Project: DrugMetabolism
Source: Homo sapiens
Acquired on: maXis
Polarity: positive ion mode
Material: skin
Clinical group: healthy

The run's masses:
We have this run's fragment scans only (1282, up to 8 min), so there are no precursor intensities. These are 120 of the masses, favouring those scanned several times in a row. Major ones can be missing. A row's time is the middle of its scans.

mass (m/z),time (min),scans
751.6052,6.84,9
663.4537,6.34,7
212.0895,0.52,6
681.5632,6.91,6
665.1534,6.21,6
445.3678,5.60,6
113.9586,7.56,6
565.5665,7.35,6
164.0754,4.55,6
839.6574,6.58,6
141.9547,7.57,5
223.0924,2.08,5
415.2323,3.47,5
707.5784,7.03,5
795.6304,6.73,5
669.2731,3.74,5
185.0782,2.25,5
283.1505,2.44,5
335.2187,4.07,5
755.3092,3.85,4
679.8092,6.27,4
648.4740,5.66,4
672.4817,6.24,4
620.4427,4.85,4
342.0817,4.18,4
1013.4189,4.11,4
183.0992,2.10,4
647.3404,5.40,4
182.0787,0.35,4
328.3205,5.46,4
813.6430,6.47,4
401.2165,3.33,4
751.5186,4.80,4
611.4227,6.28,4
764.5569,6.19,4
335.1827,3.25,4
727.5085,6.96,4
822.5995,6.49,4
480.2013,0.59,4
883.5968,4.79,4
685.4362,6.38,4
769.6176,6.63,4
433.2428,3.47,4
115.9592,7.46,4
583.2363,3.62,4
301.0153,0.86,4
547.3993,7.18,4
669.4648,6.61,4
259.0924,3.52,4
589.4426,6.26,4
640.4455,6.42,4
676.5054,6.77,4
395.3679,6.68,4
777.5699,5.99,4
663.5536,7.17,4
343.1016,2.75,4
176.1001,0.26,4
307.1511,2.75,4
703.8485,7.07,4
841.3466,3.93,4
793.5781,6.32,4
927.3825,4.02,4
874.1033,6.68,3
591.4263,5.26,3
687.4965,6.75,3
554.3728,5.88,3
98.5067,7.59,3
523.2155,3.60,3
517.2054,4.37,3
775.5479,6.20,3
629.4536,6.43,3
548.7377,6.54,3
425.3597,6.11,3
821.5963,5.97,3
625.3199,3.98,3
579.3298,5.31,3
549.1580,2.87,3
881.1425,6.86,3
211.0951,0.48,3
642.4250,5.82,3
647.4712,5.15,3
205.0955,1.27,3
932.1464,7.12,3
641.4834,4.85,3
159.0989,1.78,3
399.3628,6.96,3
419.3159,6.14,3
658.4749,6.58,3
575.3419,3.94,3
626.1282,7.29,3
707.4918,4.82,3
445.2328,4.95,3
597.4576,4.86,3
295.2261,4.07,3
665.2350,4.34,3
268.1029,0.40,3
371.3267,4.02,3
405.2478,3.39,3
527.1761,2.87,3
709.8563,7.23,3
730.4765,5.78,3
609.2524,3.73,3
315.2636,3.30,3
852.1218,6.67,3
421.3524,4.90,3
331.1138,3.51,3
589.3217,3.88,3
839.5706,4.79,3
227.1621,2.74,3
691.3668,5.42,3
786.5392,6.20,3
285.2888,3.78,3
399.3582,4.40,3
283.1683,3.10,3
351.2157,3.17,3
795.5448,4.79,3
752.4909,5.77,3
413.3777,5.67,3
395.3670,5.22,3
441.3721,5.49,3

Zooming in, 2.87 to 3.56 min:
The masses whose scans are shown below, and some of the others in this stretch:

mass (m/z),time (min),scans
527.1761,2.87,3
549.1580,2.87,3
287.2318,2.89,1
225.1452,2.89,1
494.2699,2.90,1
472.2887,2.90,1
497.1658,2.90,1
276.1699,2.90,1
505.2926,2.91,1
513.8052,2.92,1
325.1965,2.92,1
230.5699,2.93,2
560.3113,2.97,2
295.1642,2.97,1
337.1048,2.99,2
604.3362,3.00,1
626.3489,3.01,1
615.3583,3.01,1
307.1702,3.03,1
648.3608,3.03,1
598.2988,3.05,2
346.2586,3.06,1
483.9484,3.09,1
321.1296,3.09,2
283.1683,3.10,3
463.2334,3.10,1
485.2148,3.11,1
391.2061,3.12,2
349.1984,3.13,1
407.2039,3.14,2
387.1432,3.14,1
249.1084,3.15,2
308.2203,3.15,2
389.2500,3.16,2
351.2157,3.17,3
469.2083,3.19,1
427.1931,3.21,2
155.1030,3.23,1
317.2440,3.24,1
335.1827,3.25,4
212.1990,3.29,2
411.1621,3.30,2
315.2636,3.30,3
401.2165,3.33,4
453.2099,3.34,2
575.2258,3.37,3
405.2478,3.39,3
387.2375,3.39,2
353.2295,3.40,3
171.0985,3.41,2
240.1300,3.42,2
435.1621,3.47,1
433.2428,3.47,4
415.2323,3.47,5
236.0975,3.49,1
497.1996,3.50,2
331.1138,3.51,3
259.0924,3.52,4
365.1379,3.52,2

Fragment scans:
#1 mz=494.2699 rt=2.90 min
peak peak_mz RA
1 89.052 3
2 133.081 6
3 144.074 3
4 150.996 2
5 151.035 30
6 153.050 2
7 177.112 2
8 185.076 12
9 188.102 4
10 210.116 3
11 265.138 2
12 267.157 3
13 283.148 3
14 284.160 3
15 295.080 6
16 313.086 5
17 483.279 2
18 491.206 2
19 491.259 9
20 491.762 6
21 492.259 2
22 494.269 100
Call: Ion formula probably C26H40NO8+. This ion alone may not settle the call.

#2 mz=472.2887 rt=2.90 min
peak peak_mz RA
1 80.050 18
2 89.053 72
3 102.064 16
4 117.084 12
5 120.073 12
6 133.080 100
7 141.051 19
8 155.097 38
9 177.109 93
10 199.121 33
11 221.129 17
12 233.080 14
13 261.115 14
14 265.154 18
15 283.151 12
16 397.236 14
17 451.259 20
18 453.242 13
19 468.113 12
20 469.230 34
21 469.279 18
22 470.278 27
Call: By mass alone: 102.064 C3H8N3O+, 80.050 C5H6N+. Formula: undetermined. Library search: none.

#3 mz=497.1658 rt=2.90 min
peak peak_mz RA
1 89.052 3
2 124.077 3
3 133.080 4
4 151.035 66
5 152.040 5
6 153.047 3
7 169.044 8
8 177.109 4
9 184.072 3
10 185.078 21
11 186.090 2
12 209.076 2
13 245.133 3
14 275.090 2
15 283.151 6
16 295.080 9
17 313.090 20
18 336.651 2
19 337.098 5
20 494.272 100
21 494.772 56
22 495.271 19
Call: Ion formula probably C23H29O12+. Some main peaks are unassigned, so the spectrum may be mixed.

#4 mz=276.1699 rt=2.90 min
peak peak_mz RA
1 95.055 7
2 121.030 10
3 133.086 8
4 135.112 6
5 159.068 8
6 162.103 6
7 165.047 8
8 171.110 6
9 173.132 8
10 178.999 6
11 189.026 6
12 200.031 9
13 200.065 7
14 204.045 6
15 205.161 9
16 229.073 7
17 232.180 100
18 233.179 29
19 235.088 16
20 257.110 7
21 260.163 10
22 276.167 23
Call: Neutral losses: CO2 to 232.180. Composition C15H22N3O2+; not identified further. This scan alone may not settle the call.
Chance of each structure for C15H21N3O2 [M+H]+: 0.10 CCCCCc1cccn1C(Cc1cnc[nH]1)C(=O)O (in silico); 0.90 none of these

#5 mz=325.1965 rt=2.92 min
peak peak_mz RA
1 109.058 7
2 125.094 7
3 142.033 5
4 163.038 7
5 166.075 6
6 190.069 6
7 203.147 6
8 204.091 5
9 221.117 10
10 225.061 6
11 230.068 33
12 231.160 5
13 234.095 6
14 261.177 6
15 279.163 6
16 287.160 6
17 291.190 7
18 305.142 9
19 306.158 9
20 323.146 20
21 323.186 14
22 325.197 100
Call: Ion formula probably C16H30NaO5+. This scan alone may not settle the call.

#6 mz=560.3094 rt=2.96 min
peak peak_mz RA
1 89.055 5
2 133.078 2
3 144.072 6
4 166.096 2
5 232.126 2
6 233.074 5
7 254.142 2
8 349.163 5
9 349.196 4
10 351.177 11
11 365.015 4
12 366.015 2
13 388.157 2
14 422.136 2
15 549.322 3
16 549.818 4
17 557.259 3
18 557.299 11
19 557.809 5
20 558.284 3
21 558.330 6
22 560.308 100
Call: Ion formula probably C27H46NO11+. This scan alone may not settle the call.

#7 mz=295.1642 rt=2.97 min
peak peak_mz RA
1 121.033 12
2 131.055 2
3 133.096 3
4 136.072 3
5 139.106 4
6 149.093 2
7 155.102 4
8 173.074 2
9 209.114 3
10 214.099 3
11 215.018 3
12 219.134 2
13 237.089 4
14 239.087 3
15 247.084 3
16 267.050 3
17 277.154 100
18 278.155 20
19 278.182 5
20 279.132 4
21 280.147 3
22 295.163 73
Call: Neutral losses: H2O to 277.154. Formula candidates: C15H23N2O4+ 0.82. The first would be C15H22N2O4 as [M+H]+. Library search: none.

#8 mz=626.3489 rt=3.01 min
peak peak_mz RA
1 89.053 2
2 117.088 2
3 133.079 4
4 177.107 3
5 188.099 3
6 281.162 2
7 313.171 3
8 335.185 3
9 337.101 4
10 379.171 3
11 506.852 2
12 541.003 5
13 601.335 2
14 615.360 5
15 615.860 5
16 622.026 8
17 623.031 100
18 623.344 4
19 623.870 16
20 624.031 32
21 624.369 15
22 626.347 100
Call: Ion formula probably C32H52NO11+. This scan alone may not settle the call. Some main peaks are unassigned, so the spectrum may be mixed.

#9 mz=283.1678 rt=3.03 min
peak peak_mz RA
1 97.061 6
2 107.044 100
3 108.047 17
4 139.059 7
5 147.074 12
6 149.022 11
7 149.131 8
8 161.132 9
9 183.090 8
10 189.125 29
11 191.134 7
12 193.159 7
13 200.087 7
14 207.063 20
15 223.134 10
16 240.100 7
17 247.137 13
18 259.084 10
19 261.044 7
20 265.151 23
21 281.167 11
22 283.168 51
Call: Ion formula probably C19H23O2+. This scan alone may not settle the call. Some main peaks are unassigned, so the spectrum may be mixed.

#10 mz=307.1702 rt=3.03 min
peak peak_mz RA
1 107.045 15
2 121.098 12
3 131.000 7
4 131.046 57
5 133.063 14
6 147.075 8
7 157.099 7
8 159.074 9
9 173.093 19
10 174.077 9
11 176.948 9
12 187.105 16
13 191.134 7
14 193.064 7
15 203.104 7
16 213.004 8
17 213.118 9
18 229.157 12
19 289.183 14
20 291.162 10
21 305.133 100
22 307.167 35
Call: Composition C21H23O2+; not identified further. This scan alone may not settle the call. Some main peaks are unassigned, so the spectrum may be mixed.

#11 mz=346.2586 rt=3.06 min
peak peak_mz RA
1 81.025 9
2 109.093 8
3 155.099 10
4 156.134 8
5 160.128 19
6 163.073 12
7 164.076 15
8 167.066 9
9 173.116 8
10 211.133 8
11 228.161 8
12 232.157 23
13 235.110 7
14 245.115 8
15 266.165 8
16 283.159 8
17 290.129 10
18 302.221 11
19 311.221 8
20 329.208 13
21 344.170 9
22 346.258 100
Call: Neutral losses: H2O + NH3 to 311.221. Composition C18H36NO5+; not identified further. This scan alone may not settle the call.

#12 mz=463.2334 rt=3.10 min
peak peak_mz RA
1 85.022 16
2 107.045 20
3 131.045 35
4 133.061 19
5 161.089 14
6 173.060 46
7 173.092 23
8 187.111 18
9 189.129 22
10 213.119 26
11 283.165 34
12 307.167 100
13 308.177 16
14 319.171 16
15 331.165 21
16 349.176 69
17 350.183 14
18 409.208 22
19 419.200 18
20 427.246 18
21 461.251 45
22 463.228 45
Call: Composition C25H35O8+; not identified further. This scan alone may not settle the call. Some main peaks are unassigned, so the spectrum may be mixed.

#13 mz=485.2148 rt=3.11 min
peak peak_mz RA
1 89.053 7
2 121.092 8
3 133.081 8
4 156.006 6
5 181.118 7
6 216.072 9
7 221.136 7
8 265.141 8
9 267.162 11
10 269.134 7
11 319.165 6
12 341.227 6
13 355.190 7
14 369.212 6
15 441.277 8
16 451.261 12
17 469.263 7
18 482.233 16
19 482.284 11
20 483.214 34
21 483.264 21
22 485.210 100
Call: Composition C25H34NaO8+; not identified further. This ion alone may not settle the call.

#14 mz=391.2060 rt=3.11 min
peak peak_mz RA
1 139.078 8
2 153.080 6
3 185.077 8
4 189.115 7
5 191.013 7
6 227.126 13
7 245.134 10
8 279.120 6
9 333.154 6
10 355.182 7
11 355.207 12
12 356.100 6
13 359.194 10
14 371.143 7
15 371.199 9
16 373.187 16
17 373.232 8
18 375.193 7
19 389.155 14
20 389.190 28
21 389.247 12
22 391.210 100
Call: Neutral losses: 2 H2O to 355.182. Ion formula probably C20H32NaO6+. This scan alone may not settle the call.

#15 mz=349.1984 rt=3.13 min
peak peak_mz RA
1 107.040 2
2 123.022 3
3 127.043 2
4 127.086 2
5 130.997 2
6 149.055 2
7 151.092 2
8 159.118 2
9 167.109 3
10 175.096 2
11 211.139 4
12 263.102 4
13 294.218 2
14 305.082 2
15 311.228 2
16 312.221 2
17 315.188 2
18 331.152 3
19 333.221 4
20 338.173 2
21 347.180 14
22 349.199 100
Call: Ion formula probably C20H29O5+. This scan alone may not settle the call.

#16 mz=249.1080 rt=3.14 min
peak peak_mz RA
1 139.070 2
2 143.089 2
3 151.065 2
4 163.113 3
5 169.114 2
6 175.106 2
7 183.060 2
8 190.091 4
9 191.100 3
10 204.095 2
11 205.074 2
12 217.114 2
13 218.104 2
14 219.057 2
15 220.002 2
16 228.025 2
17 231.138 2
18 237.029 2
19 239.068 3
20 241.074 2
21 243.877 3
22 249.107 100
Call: Neutral losses: C2H2O3 to 175.106. Composition C12H18NaO4+; not identified further. This ion alone may not settle the call.

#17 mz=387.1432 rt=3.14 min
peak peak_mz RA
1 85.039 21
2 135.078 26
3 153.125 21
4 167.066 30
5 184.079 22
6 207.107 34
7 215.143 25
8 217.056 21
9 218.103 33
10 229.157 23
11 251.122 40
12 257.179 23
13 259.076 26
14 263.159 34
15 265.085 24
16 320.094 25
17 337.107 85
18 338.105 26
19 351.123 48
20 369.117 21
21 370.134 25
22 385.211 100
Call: Neutral losses: 2 H2O to 351.123. Ion formula probably C21H23O7+. This scan alone may not settle the call. Some main peaks are unassigned, so the spectrum may be mixed.

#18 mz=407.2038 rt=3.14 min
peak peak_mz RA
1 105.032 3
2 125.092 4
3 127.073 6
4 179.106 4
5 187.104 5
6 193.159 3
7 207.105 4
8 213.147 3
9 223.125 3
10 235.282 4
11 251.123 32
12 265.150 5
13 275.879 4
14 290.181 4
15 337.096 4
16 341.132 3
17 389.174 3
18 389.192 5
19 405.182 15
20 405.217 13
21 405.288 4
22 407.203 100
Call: Neutral losses: H2O to 389.192. Ion formula probably C22H31O7+. This scan alone may not settle the call.

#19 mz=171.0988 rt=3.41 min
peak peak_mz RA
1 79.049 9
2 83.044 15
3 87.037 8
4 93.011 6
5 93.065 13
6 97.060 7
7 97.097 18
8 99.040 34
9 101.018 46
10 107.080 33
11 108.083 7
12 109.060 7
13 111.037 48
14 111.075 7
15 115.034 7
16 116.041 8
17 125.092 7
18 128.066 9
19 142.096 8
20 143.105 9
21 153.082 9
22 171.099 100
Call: Neutral losses: CH2O2 to 125.092, C2H2O3 to 97.097. Formula: undetermined. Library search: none.

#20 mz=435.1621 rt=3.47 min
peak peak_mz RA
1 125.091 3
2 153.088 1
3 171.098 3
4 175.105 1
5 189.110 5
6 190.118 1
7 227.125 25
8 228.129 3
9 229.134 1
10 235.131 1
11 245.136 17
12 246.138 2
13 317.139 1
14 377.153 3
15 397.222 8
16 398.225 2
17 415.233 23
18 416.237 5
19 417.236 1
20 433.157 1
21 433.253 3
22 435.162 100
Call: Ion formula probably C20H28NaO9+. This scan alone may not settle the call.

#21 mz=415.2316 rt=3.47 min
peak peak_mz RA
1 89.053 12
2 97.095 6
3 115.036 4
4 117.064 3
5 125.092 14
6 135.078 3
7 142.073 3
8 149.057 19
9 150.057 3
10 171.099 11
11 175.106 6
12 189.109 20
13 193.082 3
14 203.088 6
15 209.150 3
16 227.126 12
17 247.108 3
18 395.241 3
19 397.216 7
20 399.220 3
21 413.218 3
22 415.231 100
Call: Composition C21H35O8+; not identified further. This ion alone may not settle the call.

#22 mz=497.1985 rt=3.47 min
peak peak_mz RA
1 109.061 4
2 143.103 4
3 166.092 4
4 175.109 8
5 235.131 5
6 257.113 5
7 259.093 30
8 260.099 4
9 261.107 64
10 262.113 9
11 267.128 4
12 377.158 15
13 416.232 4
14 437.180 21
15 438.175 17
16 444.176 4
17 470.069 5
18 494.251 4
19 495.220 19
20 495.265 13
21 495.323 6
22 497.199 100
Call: Ion formula probably C22H34NaO11+. This scan alone may not settle the call.

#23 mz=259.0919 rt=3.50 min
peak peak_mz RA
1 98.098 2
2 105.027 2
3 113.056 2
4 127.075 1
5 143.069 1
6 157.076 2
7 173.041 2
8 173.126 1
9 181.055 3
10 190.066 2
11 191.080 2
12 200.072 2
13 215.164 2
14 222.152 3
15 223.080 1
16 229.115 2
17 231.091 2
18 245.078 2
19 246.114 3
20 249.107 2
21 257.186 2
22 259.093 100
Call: Ion formula probably C13H16NaO4+. This scan alone may not settle the call.

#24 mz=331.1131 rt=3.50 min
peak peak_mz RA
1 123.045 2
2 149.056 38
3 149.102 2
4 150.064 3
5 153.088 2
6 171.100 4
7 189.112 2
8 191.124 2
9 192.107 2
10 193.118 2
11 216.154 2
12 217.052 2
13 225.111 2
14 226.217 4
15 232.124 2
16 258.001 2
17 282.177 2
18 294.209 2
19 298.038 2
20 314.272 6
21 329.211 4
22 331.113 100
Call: Ion formula probably C16H20NaO6+. This scan alone may not settle the call.

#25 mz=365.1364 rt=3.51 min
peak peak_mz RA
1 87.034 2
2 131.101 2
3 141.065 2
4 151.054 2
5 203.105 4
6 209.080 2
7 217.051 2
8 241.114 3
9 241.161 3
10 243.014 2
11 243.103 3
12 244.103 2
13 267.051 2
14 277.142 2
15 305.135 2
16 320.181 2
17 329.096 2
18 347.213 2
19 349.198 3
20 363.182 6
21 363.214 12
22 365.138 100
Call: Composition C20H22NaO5+; not identified further. This ion alone may not settle the call.

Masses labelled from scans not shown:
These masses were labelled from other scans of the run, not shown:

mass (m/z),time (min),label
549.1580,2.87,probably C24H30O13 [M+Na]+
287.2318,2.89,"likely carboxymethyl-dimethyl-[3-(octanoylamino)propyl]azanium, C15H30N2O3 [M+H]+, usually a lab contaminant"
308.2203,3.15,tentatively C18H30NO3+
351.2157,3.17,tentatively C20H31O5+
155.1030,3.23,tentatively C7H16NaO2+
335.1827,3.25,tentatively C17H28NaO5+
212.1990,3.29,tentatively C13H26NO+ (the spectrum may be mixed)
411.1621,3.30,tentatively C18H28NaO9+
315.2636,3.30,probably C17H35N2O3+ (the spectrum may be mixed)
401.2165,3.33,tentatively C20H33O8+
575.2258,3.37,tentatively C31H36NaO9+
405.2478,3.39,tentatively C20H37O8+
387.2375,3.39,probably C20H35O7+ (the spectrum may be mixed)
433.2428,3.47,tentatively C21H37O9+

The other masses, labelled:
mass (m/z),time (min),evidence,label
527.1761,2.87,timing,probably [M+H]+ of the molecule that gives 549.1580 (C24H30O13)
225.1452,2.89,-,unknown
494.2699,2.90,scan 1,tentatively C26H40NO8+
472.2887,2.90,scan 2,unknown
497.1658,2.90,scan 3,tentatively C23H29O12+ (the spectrum may be mixed)
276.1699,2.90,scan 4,probably C15H22N3O2+
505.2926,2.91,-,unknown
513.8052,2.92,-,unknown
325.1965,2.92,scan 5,tentatively C16H30NaO5+
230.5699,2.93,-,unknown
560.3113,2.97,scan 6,"tentatively C27H46NO11+, in a PEG-type series, so probably a contaminant"
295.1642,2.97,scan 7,unknown
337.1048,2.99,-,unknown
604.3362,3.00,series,"likely a PEG-type polymer or detergent, in a series with steps of C2H4O"
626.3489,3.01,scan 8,"tentatively C32H52NO11+ (the spectrum may be mixed), in a PEG-type series, so probably a contaminant"
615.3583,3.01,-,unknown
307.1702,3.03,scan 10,probably C21H23O2+ (the spectrum may be mixed)
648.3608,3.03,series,"likely a PEG-type polymer or detergent, in a series with steps of C2H4O"
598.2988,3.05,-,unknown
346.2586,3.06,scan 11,probably C18H36NO5+
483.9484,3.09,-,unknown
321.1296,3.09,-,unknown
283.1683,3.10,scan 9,tentatively C19H23O2+ (the spectrum may be mixed)
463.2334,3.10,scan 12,probably C25H35O8+ (the spectrum may be mixed)
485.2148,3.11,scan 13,probably C25H34NaO8+
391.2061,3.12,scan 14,tentatively C20H32NaO6+
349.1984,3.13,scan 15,tentatively C20H29O5+
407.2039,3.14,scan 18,tentatively C22H31O7+
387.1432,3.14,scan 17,tentatively C21H23O7+ (the spectrum may be mixed)
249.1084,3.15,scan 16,probably C12H18NaO4+
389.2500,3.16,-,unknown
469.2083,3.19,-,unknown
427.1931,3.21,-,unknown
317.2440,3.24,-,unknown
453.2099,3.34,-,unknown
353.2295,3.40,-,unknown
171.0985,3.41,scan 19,unknown
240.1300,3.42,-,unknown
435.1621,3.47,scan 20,tentatively C20H28NaO9+
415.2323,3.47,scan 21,probably C21H35O8+
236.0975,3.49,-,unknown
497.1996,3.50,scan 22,tentatively C22H34NaO11+
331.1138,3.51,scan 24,tentatively C16H20NaO6+
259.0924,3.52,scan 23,tentatively C13H16NaO4+
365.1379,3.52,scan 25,probably C20H22NaO5+

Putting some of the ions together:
- At 2.87 min, 2 masses probably come from one molecule, C24H30O13: 549.1580 [M+Na]+ and 527.1761 [M+H]+.